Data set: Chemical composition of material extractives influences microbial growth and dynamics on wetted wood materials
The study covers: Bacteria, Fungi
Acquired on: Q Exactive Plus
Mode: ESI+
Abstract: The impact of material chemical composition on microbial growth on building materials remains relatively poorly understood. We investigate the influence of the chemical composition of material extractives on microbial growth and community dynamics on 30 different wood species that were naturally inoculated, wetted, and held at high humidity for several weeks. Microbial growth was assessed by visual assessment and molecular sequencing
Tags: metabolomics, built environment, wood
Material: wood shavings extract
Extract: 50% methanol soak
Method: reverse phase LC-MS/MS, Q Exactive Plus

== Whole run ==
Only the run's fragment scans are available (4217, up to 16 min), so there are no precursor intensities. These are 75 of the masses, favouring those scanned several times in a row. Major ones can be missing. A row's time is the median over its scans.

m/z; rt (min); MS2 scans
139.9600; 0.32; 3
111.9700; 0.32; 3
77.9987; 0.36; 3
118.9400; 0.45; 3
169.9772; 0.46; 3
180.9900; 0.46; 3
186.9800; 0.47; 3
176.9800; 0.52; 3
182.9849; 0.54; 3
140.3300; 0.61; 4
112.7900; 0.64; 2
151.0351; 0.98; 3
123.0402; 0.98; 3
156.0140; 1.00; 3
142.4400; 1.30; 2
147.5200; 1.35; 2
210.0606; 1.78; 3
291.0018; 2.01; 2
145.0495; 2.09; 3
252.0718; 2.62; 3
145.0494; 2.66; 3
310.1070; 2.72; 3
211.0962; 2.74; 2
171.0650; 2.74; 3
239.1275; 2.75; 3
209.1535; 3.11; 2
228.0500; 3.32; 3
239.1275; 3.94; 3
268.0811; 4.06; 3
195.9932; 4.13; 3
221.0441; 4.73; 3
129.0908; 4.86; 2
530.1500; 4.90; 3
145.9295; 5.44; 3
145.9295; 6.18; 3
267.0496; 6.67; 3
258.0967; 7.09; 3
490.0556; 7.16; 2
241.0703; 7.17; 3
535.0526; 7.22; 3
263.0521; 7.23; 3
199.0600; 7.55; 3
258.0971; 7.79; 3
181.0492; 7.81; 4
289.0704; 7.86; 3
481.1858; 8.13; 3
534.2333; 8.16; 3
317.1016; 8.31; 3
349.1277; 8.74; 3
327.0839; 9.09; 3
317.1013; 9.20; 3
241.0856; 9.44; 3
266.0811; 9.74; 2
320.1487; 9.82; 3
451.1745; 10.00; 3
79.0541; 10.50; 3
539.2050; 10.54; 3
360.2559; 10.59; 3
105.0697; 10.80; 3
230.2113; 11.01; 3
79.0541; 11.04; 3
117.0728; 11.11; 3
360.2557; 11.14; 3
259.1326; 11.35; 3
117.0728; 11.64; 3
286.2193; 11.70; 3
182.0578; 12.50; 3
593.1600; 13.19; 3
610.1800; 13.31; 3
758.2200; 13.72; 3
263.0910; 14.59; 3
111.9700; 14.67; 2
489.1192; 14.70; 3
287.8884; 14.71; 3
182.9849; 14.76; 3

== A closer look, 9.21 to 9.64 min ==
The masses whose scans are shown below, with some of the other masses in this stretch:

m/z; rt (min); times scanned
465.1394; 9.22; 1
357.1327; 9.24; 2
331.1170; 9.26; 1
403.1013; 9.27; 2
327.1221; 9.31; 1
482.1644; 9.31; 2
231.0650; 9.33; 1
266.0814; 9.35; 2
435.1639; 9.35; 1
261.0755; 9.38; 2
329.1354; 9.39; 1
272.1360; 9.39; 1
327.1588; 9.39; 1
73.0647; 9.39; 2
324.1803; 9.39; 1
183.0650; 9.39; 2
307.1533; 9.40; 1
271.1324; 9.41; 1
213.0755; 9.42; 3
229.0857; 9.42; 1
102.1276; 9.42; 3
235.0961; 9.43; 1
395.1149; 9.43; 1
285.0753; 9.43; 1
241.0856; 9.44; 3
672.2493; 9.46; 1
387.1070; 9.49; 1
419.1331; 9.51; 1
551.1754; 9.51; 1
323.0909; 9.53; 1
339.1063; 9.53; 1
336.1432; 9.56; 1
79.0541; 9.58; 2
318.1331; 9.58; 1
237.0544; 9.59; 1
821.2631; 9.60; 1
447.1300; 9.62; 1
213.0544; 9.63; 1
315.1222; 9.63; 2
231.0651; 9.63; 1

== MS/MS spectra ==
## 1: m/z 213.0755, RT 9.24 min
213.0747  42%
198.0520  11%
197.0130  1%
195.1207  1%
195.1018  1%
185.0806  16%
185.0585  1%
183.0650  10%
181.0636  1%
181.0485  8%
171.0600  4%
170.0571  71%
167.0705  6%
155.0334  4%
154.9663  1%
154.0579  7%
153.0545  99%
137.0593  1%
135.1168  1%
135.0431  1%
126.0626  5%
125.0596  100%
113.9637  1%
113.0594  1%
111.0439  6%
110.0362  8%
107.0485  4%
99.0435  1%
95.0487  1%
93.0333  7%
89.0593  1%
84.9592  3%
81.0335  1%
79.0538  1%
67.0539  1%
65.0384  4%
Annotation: Ion C10H13O5+, likely [M+H]+ of C10H12O5; structure open.
Peak formulas, by exact mass: 65.0384 = C5H5+; 93.0333 = C6H5O+; 107.0485 = C7H7O+; 111.0439 = C6H7O2+; 125.0596 = C7H9O2+ (C3H4O3 lost); 153.0545 = C8H9O3+ (C2H4O2 lost); 167.0705 = C9H11O3+ (CH2O2 lost); 181.0485 = C9H9O4+ (CH4O lost); 183.0650 = C9H11O4+ (CH2O lost); 185.0806 = C9H13O4+ (CO lost); 213.0747 = C10H13O5+ (precursor)

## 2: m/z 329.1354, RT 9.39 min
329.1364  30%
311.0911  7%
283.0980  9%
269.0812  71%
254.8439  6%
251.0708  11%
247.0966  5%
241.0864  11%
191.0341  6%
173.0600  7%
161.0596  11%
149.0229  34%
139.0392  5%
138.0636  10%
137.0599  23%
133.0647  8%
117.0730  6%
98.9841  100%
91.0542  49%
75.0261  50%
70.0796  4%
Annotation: Ion formula probably C17H22NaO5+. Another ion of the same compound would help confirm this.
Peak formulas, by exact mass: 91.0542 = C7H7+; 133.0647 = C9H9O+; 137.0599 = C8H9O2+; 139.0392 = C7H7O3+; 149.0229 = C8H5O3+; 161.0596 = C10H9O2+; 173.0600 = C11H9O2+; 191.0341 = C10H7O4+; 241.0864 = C15H13O3+; 269.0812 = C14H14NaO4+ (C3H8O lost); 329.1364 = C17H22NaO5+ (precursor)

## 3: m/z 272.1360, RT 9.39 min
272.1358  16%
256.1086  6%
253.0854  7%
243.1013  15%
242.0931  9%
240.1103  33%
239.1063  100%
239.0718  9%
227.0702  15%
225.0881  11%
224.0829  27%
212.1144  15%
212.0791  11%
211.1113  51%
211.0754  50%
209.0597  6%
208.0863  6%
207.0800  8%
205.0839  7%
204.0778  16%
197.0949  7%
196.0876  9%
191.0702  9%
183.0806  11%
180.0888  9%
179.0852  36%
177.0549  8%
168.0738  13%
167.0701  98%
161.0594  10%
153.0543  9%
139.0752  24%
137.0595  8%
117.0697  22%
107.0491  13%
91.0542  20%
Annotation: Ion formula probably C17H19O3+. What was isolated is the M+1 isotope of that ion.

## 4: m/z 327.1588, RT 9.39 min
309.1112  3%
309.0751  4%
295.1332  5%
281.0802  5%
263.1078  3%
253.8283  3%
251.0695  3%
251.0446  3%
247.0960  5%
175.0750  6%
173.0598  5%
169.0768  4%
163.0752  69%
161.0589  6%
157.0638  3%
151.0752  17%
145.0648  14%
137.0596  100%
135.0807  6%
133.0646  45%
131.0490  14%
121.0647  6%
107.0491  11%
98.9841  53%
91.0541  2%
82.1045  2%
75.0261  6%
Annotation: Ion formula C20H23O4+; adduct and structure open.
Peak formulas, by exact mass: 107.0491 = C7H7O+; 121.0647 = C8H9O+; 131.0490 = C9H7O+; 133.0646 = C9H9O+; 135.0807 = C9H11O+; 137.0596 = C8H9O2+; 145.0648 = C10H9O+; 151.0752 = C9H11O2+; 161.0589 = C10H9O2+; 163.0752 = C10H11O2+; 173.0598 = C11H9O2+; 175.0750 = C11H11O2+; 247.0960 = C14H15O4+ (C6H8 lost); 295.1332 = C19H19O3+ (CH4O lost)

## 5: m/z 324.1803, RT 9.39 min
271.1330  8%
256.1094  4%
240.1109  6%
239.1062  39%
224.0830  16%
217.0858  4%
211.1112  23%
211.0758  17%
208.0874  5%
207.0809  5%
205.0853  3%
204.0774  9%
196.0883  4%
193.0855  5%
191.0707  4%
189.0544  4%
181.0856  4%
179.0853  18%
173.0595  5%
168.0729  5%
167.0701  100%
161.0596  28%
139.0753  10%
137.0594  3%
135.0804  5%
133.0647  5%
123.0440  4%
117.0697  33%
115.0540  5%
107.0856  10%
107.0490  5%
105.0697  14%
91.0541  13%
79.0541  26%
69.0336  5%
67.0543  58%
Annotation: Ion formula probably C17H26NO5+.
Peak formulas, by exact mass: 67.0543 = C5H7+; 69.0336 = C4H5O+; 79.0541 = C6H7+; 91.0541 = C7H7+; 105.0697 = C8H9+; 107.0490 = C7H7O+; 107.0856 = C8H11+; 115.0540 = C9H7+; 117.0697 = C9H9+; 133.0647 = C9H9O+; 135.0804 = C9H11O+; 139.0753 = C8H11O2+; 161.0596 = C10H9O2+; 167.0701 = C9H11O3+; 173.0595 = C11H9O2+; 179.0853 = C14H11+; 191.0707 = C11H11O3+; 193.0855 = C11H13O3+; 207.0809 = C15H11O+; 211.0758 = C14H11O2+; 211.1112 = C15H15O+; 239.1062 = C16H15O2+; 271.1330 = C17H19O3+ (2 H2O + NH3 lost)

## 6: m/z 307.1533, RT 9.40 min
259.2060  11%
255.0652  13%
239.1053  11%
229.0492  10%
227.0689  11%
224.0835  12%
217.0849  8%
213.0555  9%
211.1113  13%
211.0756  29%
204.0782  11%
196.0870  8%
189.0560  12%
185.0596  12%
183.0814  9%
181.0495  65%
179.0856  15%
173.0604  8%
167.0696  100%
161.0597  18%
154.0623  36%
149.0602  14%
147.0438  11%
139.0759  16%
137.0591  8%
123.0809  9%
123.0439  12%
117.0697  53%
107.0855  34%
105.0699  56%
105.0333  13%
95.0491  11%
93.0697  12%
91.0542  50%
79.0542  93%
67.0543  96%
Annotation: Ion formula probably C17H23O5+.
Peak formulas, by exact mass: 67.0543 = C5H7+; 79.0542 = C6H7+; 91.0542 = C7H7+; 93.0697 = C7H9+; 95.0491 = C6H7O+; 105.0333 = C7H5O+; 105.0699 = C8H9+; 107.0855 = C8H11+; 117.0697 = C9H9+; 123.0439 = C7H7O2+; 123.0809 = C8H11O+; 137.0591 = C8H9O2+; 139.0759 = C8H11O2+; 147.0438 = C9H7O2+; 149.0602 = C9H9O2+; 161.0597 = C10H9O2+; 167.0696 = C9H11O3+; 173.0604 = C11H9O2+; 179.0856 = C14H11+; 181.0495 = C9H9O4+; 189.0560 = C11H9O3+; 211.0756 = C14H11O2+; 211.1113 = C15H15O+; 217.0849 = C13H13O3+ (C4H10O2 lost); 227.0689 = C14H11O3+; 239.1053 = C16H15O2+

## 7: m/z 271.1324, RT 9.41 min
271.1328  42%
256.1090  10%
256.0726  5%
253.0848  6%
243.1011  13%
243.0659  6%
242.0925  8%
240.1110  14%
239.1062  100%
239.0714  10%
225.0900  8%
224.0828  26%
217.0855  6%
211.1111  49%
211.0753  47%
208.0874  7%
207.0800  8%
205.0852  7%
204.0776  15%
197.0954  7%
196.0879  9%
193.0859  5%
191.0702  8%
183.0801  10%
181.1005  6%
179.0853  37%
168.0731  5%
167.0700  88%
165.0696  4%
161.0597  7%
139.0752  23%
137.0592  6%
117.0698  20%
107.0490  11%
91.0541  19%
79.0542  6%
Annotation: Ion formula C17H19O3+; adduct and structure open.
Ranked candidates for C17H18O3 [M+H]+: dalbergiphenol, C=CC(c1ccccc1)c1cc(O)c(OC)cc1OC, p=15%; none of these, p=85%
Peak formulas, by exact mass: 79.0542 = C6H7+; 91.0541 = C7H7+; 107.0490 = C7H7O+; 117.0698 = C9H9+; 137.0592 = C8H9O2+; 139.0752 = C8H11O2+; 161.0597 = C10H9O2+; 165.0696 = C13H9+; 167.0700 = C9H11O3+; 179.0853 = C14H11+ (C3H8O3 lost); 181.1005 = C14H13+ (C3H6O3 lost); 183.0801 = C13H11O+ (C4H8O2 lost); 191.0702 = C11H11O3+ (C6H8 lost); 193.0859 = C11H13O3+ (C6H6 lost); 197.0954 = C14H13O+ (C3H6O2 lost); 205.0852 = C12H13O3+ (C5H6 lost); 207.0800 = C15H11O+; 211.0753 = C14H11O2+ (C3H8O lost); 211.1111 = C15H15O+ (C2H4O2 lost); 217.0855 = C13H13O3+ (C4H6 lost); 225.0900 = C15H13O2+ (C2H6O lost); 239.1062 = C16H15O2+ (CH4O lost); 243.1011 = C15H15O3+ (C2H4 lost); 271.1328 = C17H19O3+ (precursor)

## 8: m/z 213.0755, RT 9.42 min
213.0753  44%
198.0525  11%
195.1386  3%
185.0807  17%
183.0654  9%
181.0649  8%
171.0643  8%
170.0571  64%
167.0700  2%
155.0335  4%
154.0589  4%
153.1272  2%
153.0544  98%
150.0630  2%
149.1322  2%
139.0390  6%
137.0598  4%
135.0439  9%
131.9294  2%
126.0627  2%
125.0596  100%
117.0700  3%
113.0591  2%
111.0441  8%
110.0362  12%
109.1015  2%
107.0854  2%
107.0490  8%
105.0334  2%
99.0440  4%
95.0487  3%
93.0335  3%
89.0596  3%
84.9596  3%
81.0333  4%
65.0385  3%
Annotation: Ion C10H13O5+, likely [M+H]+ of C10H12O5; structure open.
Peak formulas, by exact mass: 81.0333 = C5H5O+; 107.0490 = C7H7O+; 111.0441 = C6H7O2+; 125.0596 = C7H9O2+ (C3H4O3 lost); 135.0439 = C8H7O2+ (C2H6O3 lost); 139.0390 = C7H7O3+ (C3H6O2 lost); 153.0544 = C8H9O3+ (C2H4O2 lost); 155.0335 = C7H7O4+ (C3H6O lost); 171.0643 = C8H11O4+ (C2H2O lost); 183.0654 = C9H11O4+ (CH2O lost); 185.0807 = C9H13O4+ (CO lost); 213.0753 = C10H13O5+ (precursor)

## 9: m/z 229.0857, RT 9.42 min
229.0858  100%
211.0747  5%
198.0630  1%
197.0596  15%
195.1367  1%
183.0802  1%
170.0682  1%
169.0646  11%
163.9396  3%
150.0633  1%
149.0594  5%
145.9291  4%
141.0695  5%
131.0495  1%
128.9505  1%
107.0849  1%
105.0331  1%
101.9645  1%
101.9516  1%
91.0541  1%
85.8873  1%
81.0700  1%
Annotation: Ion formula C14H13O3+; adduct and structure open.
Peak formulas, by exact mass: 81.0700 = C6H9+; 91.0541 = C7H7+; 105.0331 = C7H5O+; 131.0495 = C9H7O+ (C5H6O2 lost); 141.0695 = C11H9+ (C3H4O3 lost); 149.0594 = C9H9O2+ (C5H4O lost); 169.0646 = C12H9O+ (C2H4O2 lost); 183.0802 = C13H11O+ (CH2O2 lost); 197.0596 = C13H9O2+ (CH4O lost); 211.0747 = C14H11O2+ (H2O lost); 229.0858 = C14H13O3+ (precursor)

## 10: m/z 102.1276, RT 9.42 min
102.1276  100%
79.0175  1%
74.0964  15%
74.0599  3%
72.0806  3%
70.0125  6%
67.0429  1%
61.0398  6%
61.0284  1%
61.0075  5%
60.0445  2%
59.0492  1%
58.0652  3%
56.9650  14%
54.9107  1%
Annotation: [M+H]+ of C6H15N; best candidate, uncertain: Triethylamine, CCN(CC)CC.

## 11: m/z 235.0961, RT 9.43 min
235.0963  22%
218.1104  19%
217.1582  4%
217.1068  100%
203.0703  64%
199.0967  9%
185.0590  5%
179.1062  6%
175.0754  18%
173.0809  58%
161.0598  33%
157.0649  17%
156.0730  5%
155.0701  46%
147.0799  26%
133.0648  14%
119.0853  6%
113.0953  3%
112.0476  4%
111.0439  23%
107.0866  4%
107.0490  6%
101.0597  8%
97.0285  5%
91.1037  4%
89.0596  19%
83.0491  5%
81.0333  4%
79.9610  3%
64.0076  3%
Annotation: Ion formula probably C13H15O4+.
Peak formulas, by exact mass: 81.0333 = C5H5O+; 83.0491 = C5H7O+; 89.0596 = C4H9O2+; 97.0285 = C5H5O2+; 101.0597 = C5H9O2+; 107.0490 = C7H7O+; 111.0439 = C6H7O2+; 119.0853 = C9H11+; 133.0648 = C9H9O+; 147.0799 = C10H11O+ (C3H4O3 lost); 155.0701 = C8H11O3+ (C5H4O lost); 157.0649 = C11H9O+ (C2H6O3 lost); 161.0598 = C10H9O2+ (C3H6O2 lost); 175.0754 = C11H11O2+ (C2H4O2 lost); 179.1062 = C11H15O2+ (C2O2 lost); 185.0590 = C12H9O2+; 203.0703 = C12H11O3+ (CH4O lost); 235.0963 = C13H15O4+ (precursor)

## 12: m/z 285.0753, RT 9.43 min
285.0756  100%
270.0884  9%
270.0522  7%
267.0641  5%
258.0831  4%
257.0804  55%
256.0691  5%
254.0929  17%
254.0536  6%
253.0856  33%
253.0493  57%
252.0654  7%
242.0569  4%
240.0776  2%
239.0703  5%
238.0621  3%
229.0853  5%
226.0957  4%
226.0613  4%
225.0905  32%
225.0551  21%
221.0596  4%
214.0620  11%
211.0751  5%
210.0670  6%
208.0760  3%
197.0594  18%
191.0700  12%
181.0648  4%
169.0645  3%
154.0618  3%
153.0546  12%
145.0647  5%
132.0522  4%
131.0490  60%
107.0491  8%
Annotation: Ion formula C16H13O5+; adduct and structure open.
Peak formulas, by exact mass: 107.0491 = C7H7O+; 131.0490 = C9H7O+; 145.0647 = C10H9O+; 153.0546 = C8H9O3+; 169.0645 = C12H9O+; 181.0648 = C13H9O+; 197.0594 = C13H9O2+ (C3H4O3 lost); 211.0751 = C14H11O2+ (C2H2O3 lost); 221.0596 = C15H9O2+ (CH2O2 + H2O lost); 225.0551 = C14H9O3+ (C2H4O2 lost); 229.0853 = C14H13O3+ (C2O2 lost); 239.0703 = C15H11O3+ (CH2O2 lost); 253.0493 = C15H9O4+ (CH4O lost); 257.0804 = C15H13O4+ (CO lost); 267.0641 = C16H11O4+ (H2O lost); 285.0756 = C16H13O5+ (precursor)

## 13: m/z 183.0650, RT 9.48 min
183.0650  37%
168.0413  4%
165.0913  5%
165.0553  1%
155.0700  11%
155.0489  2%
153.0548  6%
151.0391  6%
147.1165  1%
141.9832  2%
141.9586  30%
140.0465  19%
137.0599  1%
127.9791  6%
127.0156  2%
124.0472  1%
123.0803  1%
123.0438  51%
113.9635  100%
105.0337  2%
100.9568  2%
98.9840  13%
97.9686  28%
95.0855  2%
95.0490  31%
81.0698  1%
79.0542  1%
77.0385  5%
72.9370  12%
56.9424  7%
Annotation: Ion C9H11O4+, likely [M+H]+ of C9H10O4; structure open. Much of the strong signal is not assigned to this ion.

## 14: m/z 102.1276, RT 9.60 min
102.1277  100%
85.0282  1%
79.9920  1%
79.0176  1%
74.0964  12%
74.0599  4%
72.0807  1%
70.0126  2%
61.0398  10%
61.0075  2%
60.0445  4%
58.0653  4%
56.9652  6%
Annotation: [M+H]+ of C6H15N; best candidate, uncertain: Triethylamine, CCN(CC)CC.

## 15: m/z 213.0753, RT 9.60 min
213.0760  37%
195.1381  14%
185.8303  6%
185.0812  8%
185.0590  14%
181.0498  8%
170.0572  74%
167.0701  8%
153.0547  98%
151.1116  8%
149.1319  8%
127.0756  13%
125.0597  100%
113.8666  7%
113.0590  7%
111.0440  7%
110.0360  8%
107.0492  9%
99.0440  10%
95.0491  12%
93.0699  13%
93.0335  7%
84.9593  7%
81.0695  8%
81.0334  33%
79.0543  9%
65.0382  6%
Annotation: Ion C10H13O5+, likely [M+H]+ of C10H12O5; structure open.
Peak formulas, by exact mass: 65.0382 = C5H5+; 79.0543 = C6H7+; 81.0334 = C5H5O+; 81.0695 = C6H9+; 93.0335 = C6H5O+; 93.0699 = C7H9+; 95.0491 = C6H7O+; 99.0440 = C5H7O2+; 107.0492 = C7H7O+; 111.0440 = C6H7O2+; 113.0590 = C6H9O2+; 125.0597 = C7H9O2+ (C3H4O3 lost); 127.0756 = C7H11O2+ (C3H2O3 lost); 153.0547 = C8H9O3+ (C2H4O2 lost); 167.0701 = C9H11O3+ (CH2O2 lost); 181.0498 = C9H9O4+ (CH4O lost); 185.0812 = C9H13O4+ (CO lost); 213.0760 = C10H13O5+ (precursor)

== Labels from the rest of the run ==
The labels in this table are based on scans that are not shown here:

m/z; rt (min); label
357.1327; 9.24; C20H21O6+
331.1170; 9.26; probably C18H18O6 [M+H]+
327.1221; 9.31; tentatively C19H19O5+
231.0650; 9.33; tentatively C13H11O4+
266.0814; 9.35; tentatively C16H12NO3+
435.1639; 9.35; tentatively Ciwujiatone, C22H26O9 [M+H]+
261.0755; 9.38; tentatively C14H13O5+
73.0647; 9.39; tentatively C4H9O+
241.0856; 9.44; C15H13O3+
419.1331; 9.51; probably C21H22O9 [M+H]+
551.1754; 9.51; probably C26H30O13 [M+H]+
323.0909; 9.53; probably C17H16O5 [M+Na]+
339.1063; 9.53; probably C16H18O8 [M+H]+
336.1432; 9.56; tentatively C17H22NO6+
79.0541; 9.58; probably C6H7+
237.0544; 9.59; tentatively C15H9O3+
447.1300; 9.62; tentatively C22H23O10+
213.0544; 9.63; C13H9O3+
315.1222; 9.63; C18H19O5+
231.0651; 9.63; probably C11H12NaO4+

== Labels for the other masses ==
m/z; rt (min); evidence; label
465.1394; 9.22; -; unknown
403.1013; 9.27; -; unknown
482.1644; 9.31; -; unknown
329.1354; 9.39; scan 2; tentatively C17H22NaO5+
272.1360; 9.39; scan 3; perhaps an isotope peak of C17H19O3+
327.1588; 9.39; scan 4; C20H23O4+
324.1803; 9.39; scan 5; tentatively C17H26NO5+
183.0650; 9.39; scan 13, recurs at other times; probably C9H10O4 [M+H]+ (the spectrum may be mixed) (perhaps background, or a peak's tail)
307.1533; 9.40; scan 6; tentatively C17H23O5+
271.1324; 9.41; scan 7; C17H19O3+
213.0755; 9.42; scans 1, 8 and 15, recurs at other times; probably C10H12O5 [M+H]+ (perhaps background, or a peak's tail)
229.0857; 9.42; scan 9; C14H13O3+
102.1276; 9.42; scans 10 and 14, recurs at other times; tentatively Triethylamine, C6H15N [M+H]+, usually a lab contaminant (perhaps background, or a peak's tail)
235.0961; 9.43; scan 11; tentatively C13H15O4+
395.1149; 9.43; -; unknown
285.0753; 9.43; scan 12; C16H13O5+
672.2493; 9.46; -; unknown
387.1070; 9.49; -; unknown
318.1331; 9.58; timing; probably [M+NH4]+ of the molecule that gives 323.0909 (C17H16O5)
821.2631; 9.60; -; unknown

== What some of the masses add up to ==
- At 9.53 min, 2 masses probably come from one molecule, C17H16O5: 323.0909 [M+Na]+ and 318.1331 [M+NH4]+.